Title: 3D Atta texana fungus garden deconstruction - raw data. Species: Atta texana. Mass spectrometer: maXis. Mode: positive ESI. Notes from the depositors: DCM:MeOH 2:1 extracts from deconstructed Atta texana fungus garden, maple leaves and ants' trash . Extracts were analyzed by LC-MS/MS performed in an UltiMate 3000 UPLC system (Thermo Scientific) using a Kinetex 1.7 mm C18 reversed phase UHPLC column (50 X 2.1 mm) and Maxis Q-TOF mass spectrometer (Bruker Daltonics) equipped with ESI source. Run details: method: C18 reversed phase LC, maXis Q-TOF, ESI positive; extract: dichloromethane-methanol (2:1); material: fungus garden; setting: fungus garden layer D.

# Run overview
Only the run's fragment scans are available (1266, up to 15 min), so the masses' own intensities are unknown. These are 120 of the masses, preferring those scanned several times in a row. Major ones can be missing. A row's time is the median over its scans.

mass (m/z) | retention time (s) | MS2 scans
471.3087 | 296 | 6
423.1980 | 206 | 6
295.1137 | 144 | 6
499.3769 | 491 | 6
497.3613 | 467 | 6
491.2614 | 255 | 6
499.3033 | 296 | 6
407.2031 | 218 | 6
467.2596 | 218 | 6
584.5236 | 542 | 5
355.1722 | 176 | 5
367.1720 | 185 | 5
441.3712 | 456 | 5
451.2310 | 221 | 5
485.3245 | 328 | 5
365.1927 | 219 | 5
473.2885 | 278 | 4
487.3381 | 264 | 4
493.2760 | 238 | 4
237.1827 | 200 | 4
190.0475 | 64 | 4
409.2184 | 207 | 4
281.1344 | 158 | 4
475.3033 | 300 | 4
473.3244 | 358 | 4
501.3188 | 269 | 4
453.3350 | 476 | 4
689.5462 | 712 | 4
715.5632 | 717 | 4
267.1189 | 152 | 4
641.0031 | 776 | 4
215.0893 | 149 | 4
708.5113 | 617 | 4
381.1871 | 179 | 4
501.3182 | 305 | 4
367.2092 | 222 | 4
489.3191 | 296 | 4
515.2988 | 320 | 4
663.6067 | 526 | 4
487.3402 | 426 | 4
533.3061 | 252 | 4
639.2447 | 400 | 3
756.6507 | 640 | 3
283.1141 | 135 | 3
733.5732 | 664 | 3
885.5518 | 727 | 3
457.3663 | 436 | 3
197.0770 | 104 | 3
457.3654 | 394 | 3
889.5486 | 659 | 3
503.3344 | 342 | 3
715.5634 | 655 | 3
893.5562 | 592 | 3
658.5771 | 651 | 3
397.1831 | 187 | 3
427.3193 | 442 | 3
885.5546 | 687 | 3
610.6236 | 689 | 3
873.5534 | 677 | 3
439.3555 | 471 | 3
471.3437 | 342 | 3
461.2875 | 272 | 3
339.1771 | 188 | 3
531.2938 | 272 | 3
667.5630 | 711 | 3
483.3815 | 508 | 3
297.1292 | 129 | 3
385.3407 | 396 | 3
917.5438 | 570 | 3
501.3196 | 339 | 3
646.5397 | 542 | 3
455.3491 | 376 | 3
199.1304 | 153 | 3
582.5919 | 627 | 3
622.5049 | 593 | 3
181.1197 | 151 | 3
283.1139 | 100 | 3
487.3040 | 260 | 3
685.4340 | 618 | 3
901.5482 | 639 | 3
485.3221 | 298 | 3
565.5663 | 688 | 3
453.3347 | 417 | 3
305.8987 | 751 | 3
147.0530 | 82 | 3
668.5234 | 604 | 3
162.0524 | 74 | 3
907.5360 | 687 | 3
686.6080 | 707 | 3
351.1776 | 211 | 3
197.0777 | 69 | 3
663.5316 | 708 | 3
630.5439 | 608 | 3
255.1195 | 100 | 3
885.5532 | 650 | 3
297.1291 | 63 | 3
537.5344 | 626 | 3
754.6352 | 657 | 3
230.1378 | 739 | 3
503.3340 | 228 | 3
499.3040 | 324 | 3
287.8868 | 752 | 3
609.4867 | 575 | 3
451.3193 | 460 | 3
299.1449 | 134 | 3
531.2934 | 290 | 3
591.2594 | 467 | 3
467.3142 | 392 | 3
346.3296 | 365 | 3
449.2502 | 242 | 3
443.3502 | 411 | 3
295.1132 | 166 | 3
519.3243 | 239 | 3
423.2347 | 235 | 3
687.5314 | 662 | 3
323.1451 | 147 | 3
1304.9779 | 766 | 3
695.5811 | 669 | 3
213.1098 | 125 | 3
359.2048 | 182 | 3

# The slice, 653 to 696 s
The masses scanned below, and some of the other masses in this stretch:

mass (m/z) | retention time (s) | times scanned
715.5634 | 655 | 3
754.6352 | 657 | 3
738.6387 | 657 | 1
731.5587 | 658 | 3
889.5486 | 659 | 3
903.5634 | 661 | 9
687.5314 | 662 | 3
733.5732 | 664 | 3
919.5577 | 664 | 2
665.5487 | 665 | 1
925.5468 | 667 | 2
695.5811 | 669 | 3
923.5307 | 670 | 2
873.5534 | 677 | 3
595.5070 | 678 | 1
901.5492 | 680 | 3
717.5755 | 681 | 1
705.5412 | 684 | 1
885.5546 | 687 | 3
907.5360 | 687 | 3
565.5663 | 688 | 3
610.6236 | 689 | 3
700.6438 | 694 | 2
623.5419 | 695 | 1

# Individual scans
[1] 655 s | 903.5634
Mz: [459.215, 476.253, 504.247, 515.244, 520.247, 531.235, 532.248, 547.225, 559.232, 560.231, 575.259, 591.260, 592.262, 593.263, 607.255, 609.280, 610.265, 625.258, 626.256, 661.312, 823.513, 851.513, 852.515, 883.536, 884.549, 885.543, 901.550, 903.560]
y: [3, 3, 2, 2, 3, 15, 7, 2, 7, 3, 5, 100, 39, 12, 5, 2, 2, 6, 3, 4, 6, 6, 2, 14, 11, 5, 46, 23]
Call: Best ion formula, uncertain: C55H75N4O7+. A better scan would help confirm this.

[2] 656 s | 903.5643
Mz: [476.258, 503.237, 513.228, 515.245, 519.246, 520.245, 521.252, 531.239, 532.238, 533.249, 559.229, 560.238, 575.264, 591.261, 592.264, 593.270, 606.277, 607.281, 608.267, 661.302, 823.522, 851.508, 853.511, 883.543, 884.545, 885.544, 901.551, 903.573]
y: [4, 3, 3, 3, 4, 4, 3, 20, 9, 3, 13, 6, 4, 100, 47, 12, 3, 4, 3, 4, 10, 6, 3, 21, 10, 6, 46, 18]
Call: C55H75N4O7+; most likely C55H74N4O7 as [M+H]+. No structure assigned. A better scan would help confirm this.
Peak assignments:
  903.573 = C55H75N4O7+ precursor
  851.508 = C54H67N4O5+
  823.522 = C51H71N2O7+ loss of C4H4N2
  607.281 = C37H39N2O6+
  591.261 = C35H35N4O5+
  560.238 = C31H34N3O7+
  559.229 = C31H33N3O7+•
  519.246 = C30H35N2O6+
  476.258 = C33H34NO2+

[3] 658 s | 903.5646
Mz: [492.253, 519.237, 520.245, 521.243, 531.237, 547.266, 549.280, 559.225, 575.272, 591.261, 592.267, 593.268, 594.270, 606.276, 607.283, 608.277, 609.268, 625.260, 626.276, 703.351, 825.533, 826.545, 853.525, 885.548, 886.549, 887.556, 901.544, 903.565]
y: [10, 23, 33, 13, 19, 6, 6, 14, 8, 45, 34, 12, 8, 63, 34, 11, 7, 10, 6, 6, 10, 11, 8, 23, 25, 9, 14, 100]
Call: C55H75N4O7+; most likely C55H74N4O7 as [M+H]+. No structure assigned.
Peak assignments:
  903.565 = C55H75N4O7+ precursor
  885.548 = C55H73N4O6+ loss of H2O
  853.525 = C54H69N4O5+
  825.533 = C53H69N4O4+ loss of C2H6O3
  703.351 = C42H47N4O6+
  626.276 = C35H38N4O7+•
  609.268 = C35H37N4O6+
  608.277 = C36H38N3O6+
  607.283 = C37H39N2O6+
  592.267 = C37H38NO6+
  591.261 = C35H35N4O5+
  575.272 = C33H39N2O7+
  547.266 = C33H39O7+
  521.243 = C33H33N2O4+
  492.253 = C33H34NO3+

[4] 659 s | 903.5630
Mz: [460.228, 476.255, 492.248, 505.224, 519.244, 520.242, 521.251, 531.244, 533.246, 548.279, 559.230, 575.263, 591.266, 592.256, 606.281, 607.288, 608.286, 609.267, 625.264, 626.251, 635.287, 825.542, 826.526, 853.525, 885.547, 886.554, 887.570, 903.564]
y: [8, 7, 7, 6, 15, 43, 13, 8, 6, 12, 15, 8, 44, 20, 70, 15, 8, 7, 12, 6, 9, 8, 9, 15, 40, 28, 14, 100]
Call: C55H75N4O7+; most likely C55H74N4O7 as [M+H]+. No structure assigned. Class: Tetrapyrroles and derivatives.
Peak assignments:
  903.564 = C55H75N4O7+ precursor
  885.547 = C55H73N4O6+ loss of H2O
  853.525 = C54H69N4O5+
  825.542 = C51H73N2O7+ loss of C4H2N2
  635.287 = C37H39N4O6+
  625.264 = C35H37N4O7+
  607.288 = C36H39N4O5+
  606.281 = C36H38N4O5+•
  592.256 = C36H36N2O6+•
  575.263 = C35H35N4O4+
  559.230 = C31H33N3O7+•
  548.279 = C36H38NO4+
  521.251 = C31H37O7+
  520.242 = C29H34N3O6+
  492.248 = C28H34N3O5+
  460.228 = C32H30NO2+

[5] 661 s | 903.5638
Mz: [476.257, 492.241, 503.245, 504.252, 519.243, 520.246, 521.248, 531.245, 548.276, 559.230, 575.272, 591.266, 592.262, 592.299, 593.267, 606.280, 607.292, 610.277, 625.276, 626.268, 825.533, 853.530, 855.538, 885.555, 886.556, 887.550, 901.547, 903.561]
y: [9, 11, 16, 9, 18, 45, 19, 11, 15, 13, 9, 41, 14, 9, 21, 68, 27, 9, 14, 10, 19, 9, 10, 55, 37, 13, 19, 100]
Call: C55H75N4O7+; most likely C55H74N4O7 as [M+H]+. No structure assigned. A better scan would help confirm this.
Peak assignments:
  903.561 = C55H75N4O7+ precursor
  886.556 = C55H74N4O6+•
  885.555 = C55H73N4O6+ loss of H2O
  855.538 = C54H71N4O5+ loss of CH4O2
  853.530 = C54H69N4O5+
  825.533 = C53H69N4O4+ loss of C2H6O3
  625.276 = C36H39N3O7+•
  610.277 = C37H40NO7+
  607.292 = C36H39N4O5+
  606.280 = C36H38N4O5+•
  592.299 = C33H42N3O7+
  575.272 = C33H39N2O7+
  559.230 = C31H33N3O7+•
  548.276 = C31H38N3O6+
  504.252 = C34H34NO3+
  476.257 = C33H34NO2+

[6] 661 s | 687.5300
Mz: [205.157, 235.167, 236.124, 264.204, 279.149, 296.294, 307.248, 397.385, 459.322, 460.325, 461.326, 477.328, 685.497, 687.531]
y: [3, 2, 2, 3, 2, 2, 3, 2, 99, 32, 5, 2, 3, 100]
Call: C44H72NaO4+; most likely C44H72O4 as [M+Na]+. No structure assigned. This ion alone may not settle the call.
Peak assignments:
  687.531 = C44H72NaO4+ precursor
  459.322 = C30H44NaO2+

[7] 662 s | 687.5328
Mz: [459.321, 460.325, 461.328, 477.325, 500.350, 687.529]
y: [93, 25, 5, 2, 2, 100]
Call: C44H72NaO4+; most likely C44H72O4 as [M+Na]+. No structure assigned. This ion alone may not settle the call.
Peak assignments:
  687.529 = C44H72NaO4+ precursor
  459.321 = C30H44NaO2+

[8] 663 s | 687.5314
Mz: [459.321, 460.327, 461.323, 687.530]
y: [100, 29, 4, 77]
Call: C44H72NaO4+; most likely C44H72O4 as [M+Na]+. No structure assigned. This ion alone may not settle the call.
Peak assignments:
  687.530 = C44H72NaO4+ precursor
  459.321 = C30H44NaO2+

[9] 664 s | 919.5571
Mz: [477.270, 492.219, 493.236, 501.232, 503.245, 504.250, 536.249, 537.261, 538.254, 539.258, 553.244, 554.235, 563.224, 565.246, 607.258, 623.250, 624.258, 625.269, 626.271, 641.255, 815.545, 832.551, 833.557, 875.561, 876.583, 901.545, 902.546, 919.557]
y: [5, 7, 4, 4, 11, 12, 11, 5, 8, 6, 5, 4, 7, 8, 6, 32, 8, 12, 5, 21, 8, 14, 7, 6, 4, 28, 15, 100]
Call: C55H75N4O8+; most likely C55H74N4O8 as [M+H]+. No structure assigned. A better scan would help confirm this.
Structure candidates for C55H74N4O8 [M+H]+, most likely first:
  C=CC1=C(C)C2=NC1=CC1=NC(=C(CC)C1=CO)C=C1N=C(C(C(=O)O)=C1C)C(C(O)(O)C(C)=O)=C1NC(=C2)C(C)C1CCC(=O)OCC=C(C)CCCC(C)CCCC(C)CCCC(C)C (0.22)
  CCc1c(C=O)c2cc3[nH]c(cc4nc(c5c6nc(cc1[nH]2)C(C)=C6C(=O)C5C(=O)OC)C(CCC(=O)OCC=C(C)CCCC(C)CCCC(C)CCCC(C)C)C4C)c(C)c3C(O)CO (in silico) (0.03)
  none of these (0.75)
Peak assignments:
  919.557 = C55H75N4O8+ precursor
  901.545 = C55H73N4O7+ loss of H2O
  832.551 = C54H74NO6+ loss of CHN3O2
  625.269 = C37H39NO8+•
  624.258 = C37H38NO8+
  623.250 = C35H35N4O7+
  607.258 = C37H37NO7+•
  565.246 = C33H33N4O5+
  563.224 = C30H33N3O8+•
  554.235 = C28H34N4O8+•
  553.244 = C32H33N4O5+
  539.258 = C38H35O3+
  538.254 = C29H36N3O7+
  536.249 = C30H36N2O7+•
  504.250 = C29H34N3O5+
  477.270 = C24H37N4O6+

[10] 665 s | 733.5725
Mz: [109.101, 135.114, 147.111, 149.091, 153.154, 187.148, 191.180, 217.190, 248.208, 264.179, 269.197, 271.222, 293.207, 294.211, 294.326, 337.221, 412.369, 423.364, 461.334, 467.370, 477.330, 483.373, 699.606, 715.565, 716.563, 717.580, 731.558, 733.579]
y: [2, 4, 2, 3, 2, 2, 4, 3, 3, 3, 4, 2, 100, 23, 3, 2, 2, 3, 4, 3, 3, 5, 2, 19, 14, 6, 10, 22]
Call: Best ion formula, uncertain: C46H78NaO5+.
Peak assignments:
  733.579 = C46H78NaO5+ precursor
  715.565 = C46H76NaO4+ loss of H2O
  293.207 = C16H30NaO3+

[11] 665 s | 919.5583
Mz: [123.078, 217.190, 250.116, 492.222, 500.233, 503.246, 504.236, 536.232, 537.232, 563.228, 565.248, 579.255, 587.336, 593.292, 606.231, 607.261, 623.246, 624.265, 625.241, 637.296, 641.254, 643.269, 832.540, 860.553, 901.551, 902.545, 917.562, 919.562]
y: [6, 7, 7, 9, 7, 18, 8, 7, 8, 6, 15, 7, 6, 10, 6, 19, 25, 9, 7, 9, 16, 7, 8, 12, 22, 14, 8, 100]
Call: C55H75N4O8+; most likely C55H74N4O8 as [M+H]+. No structure assigned. A better scan would help confirm this.
Structure candidates for C55H74N4O8 [M+H]+, most likely first:
  C=CC1=C(C)C2=NC1=CC1=NC(=C(CC)C1=CO)C=C1N=C(C(C(=O)O)=C1C)C(C(O)(O)C(C)=O)=C1NC(=C2)C(C)C1CCC(=O)OCC=C(C)CCCC(C)CCCC(C)CCCC(C)C (0.22)
  CCc1c(C=O)c2cc3[nH]c(cc4nc(c5c6nc(cc1[nH]2)C(C)=C6C(=O)C5C(=O)OC)C(CCC(=O)OCC=C(C)CCCC(C)CCCC(C)CCCC(C)C)C4C)c(C)c3C(O)CO (in silico) (0.03)
  none of these (0.75)
Peak assignments:
  919.562 = C55H75N4O8+ precursor
  901.551 = C55H73N4O7+ loss of H2O
  860.553 = C54H74N3O6+ loss of CHNO2
  832.540 = C53H72N2O6+•
  625.241 = C35H35N3O8+•
  593.292 = C38H41O6+
  579.255 = C31H37N3O8+•
  563.228 = C33H31N4O5+
  537.232 = C28H33N4O7+
  536.232 = C33H32N2O5+•
  504.236 = C30H34NO6+
  500.233 = C33H30N3O2+
  492.222 = C23H32N4O8+•
  217.190 = C11H25N2O2+
  123.078 = C6H9N3+•

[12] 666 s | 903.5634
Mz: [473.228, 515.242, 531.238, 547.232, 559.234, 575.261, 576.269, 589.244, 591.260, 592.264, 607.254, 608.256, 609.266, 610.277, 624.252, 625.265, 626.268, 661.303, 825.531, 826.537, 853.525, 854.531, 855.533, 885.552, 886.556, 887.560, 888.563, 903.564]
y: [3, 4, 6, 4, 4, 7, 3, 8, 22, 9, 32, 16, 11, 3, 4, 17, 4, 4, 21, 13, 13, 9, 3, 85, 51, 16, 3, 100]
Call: C55H75N4O7+; most likely C55H74N4O7 as [M+H]+. No structure assigned.
Structure candidates for C55H74N4O7 [M+H]+, most likely first:
  C=Cc1c(C)c2cc3nc(c4c5nc(cc6[nH]c(cc1[nH]2)c(C)c6CC)C(C)=C5C(=O)OC4(O)C(=O)OC)C(CCC(=O)OCC=C(C)CCCC(C)CCCC(C)CCCC(C)C)C3C (0.18)
  C=Cc1c(C)c2cc3nc(c4c5[nH]c(cc6nc(cc1[nH]2)C(CO)=C6CC)c(C)c5C(=O)C4(O)C(=O)OC)C(CCC(=O)OCC=C(C)CCCC(C)CCCC(C)CCCC(C)C)C3C (in silico) (0.03)
  none of these (0.79)
Peak assignments:
  903.564 = C55H75N4O7+ precursor
  886.556 = C55H74N4O6+•
  885.552 = C55H73N4O6+ loss of H2O
  854.531 = C54H70N4O5+•
  853.525 = C54H69N4O5+
  825.531 = C53H69N4O4+ loss of C2H6O3
  661.303 = C39H41N4O6+
  625.265 = C35H37N4O7+
  607.254 = C35H35N4O6+
  591.260 = C35H35N4O5+
  589.244 = C35H33N4O5+
  559.234 = C34H31N4O4+
  547.232 = C33H31N4O4+

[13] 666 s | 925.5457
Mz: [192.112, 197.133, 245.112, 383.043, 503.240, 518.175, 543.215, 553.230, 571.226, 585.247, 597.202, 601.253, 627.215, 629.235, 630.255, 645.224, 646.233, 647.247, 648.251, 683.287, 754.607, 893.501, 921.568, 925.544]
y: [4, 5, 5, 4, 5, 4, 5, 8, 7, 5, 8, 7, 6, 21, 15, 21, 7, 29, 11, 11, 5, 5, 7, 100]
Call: C55H74N4NaO7+; most likely C55H74N4O7 as [M+Na]+. No structure assigned. This ion alone may not settle the call.
Peak assignments:
  925.544 = C55H74N4NaO7+ precursor
  683.287 = C39H40N4NaO6+
  630.255 = C36H37N3NaO6+
  629.235 = C35H34N4NaO6+
  601.253 = C37H38NaO6+
  597.202 = C35H30N2NaO6+
  571.226 = C30H34N3NaO7+•
  553.230 = C31H34N2NaO6+
  518.175 = C25H27N4NaO7+•
  245.112 = C10H17N2O5+
  197.133 = C15H17+
  192.112 = C10H14N3O+

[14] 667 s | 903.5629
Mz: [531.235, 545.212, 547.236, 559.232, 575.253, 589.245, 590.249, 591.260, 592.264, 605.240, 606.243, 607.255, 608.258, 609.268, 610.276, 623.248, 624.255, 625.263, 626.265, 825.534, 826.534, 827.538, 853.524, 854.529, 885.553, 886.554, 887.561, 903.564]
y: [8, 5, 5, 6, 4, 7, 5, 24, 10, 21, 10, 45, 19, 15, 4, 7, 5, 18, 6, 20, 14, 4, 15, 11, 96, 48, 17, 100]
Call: C55H75N4O7+; most likely C55H74N4O7 as [M+H]+. No structure assigned.
Structure candidates for C55H74N4O7 [M+H]+, most likely first:
  C=Cc1c(C)c2cc3nc(c4c5nc(cc6[nH]c(cc1[nH]2)c(C)c6CC)C(C)=C5C(=O)OC4(O)C(=O)OC)C(CCC(=O)OCC=C(C)CCCC(C)CCCC(C)CCCC(C)C)C3C (0.18)
  C=Cc1c(C)c2cc3nc(c4c5[nH]c(cc6nc(cc1[nH]2)C(CO)=C6CC)c(C)c5C(=O)C4(O)C(=O)OC)C(CCC(=O)OCC=C(C)CCCC(C)CCCC(C)CCCC(C)C)C3C (in silico) (0.03)
  none of these (0.79)
Peak assignments:
  903.564 = C55H75N4O7+ precursor
  885.553 = C55H73N4O6+ loss of H2O
  854.529 = C54H70N4O5+•
  853.524 = C54H69N4O5+
  826.534 = C50H72N3O7+ loss of C5H3N
  825.534 = C53H69N4O4+ loss of C2H6O3
  625.263 = C35H37N4O7+
  623.248 = C35H35N4O7+
  610.276 = C37H40NO7+
  609.268 = C35H37N4O6+
  607.255 = C35H35N4O6+
  605.240 = C35H33N4O6+
  591.260 = C35H35N4O5+
  589.245 = C35H33N4O5+
  575.253 = C36H35N2O5+
  559.232 = C34H31N4O4+
  547.236 = C33H31N4O4+
  531.235 = C32H35O7+

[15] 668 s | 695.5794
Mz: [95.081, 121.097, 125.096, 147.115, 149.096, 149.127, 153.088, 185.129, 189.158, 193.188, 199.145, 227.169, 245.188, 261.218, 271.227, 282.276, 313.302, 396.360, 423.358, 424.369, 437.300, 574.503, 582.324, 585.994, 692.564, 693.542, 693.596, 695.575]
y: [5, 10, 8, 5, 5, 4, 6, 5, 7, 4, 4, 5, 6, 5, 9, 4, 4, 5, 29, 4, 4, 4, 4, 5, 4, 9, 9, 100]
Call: Small ions: 149.096 C10H13O+.

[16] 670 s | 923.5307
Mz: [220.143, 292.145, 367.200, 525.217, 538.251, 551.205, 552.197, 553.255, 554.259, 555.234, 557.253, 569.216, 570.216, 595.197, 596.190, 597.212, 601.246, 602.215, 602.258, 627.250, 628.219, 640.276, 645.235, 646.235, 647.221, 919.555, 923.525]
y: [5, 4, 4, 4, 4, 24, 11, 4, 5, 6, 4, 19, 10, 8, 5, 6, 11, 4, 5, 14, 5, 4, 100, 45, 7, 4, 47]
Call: Best ion formula, uncertain: C55H72N4NaO7+. A better scan would help confirm this.

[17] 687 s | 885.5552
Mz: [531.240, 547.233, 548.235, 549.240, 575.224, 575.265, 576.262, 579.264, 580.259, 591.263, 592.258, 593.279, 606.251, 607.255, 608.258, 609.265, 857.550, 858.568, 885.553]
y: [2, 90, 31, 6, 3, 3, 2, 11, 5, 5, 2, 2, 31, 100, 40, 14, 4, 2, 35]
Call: C55H73N4O6+; most likely C55H72N4O6 as [M+H]+. No structure assigned. A better scan would help confirm this.
Peak assignments:
  885.553 = C55H73N4O6+ precursor
  607.255 = C35H35N4O6+
  591.263 = C35H35N4O5+
  547.233 = C33H31N4O4+

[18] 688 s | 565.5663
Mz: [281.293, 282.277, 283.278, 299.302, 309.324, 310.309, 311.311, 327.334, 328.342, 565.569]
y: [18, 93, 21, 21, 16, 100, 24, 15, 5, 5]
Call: Ion formula C36H73N2O2+; adduct and structure open. A better scan would help confirm this.

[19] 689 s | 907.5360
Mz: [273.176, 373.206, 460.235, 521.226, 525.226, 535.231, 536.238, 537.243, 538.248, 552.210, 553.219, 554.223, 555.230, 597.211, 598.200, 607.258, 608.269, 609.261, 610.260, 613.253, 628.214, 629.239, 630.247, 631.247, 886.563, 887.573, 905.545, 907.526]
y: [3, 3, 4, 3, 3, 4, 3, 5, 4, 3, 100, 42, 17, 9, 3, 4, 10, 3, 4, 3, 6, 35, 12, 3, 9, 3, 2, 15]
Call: Comes out with scan 17, and the two masses fit one molecule, C55H72N4O6, as [M+H]+ there and [M+Na]+ here. So this ion is probably C55H72N4NaO6+.
Structure candidates for C55H72N4O6 [M+Na]+, most likely first:
  Pheophytin-b, C=Cc1c(C)c2cc3nc(c4c5[nH]c(cc6nc(cc1[nH]2)C(C=O)=C6CC)c(C)c5C(=O)C4C(=O)OC)C(CCC(=O)OCC=C(C)CCCC(C)CCCC(C)CCCC(C)C)C3C (0.23)
  C=CC1=C(C)C2=NC1=CC1=NC(=CC3=NC4=C(C5=NC(=C2)C(C)C5CC(O)C(=O)OCC=C(C)CCCC(C)CCCC(C)CCCC(C)C)C(C(=O)OC)C(=O)C4=C3C)C(CC)=C1C (0.04)
  none of these (0.73)
Peak assignments:
  907.526 = C55H72N4NaO6+ precursor
  597.211 = C34H30N4NaO5+
  555.230 = C36H31N2O4+
  553.219 = C33H30N4NaO3+
  537.243 = C38H33O3+

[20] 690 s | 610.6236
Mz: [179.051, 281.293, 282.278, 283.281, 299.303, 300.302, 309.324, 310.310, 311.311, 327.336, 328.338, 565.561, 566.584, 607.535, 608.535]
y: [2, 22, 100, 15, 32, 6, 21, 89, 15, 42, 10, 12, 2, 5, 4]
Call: Ranked ion formulas (unconfirmed): C38H80N3O2+ 0.22.

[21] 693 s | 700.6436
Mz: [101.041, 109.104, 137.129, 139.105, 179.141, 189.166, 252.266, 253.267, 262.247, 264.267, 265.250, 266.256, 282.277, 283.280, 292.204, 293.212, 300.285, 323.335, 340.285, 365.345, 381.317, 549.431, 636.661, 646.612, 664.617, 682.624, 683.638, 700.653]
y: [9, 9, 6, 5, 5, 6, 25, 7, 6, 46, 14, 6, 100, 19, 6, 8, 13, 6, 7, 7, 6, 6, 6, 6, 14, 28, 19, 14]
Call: Ion formula C42H86NO6+; adduct and structure open.

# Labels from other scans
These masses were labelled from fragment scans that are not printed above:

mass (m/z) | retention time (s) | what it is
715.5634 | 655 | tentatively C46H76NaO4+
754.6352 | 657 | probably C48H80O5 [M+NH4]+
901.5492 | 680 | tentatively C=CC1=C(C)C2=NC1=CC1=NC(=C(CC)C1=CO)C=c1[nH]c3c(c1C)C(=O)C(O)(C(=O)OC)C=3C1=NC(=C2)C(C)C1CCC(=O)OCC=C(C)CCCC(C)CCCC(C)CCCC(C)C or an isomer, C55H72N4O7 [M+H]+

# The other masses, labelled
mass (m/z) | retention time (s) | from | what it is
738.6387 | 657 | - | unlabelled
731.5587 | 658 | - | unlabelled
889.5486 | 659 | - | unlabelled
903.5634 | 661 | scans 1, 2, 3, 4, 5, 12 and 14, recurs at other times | probably C55H74N4O7 [M+H]+ (perhaps background, or a peak's tail)
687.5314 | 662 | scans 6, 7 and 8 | probably C44H72O4 [M+Na]+
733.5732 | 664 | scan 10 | tentatively C46H78NaO5+
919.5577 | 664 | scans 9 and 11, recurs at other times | probably C55H74N4O8 [M+H]+ (perhaps background, or a peak's tail)
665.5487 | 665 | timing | probably [M+H]+ of the molecule that gives 687.5314 (C44H72O4)
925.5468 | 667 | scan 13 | probably C55H74N4O7 [M+Na]+
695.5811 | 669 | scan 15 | unlabelled
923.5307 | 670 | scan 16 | tentatively C55H72N4NaO7+
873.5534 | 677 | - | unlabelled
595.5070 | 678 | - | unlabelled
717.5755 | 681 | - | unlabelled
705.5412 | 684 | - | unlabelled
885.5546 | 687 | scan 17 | probably C55H72N4O6 [M+H]+
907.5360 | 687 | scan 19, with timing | probably [M+Na]+ of the molecule that gives 885.5546 (C55H72N4O6)
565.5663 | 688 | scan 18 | probably C36H73N2O2+
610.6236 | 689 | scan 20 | unlabelled
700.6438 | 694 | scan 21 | probably C42H86NO6+
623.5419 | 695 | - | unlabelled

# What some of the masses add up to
- At 662 s, 2 masses probably come from one molecule, C44H72O4: 687.5314 [M+Na]+ and 665.5487 [M+H]+.
- At 687 s, 2 masses probably come from one molecule, C55H72N4O6: 885.5546 [M+H]+ and 907.5360 [M+Na]+.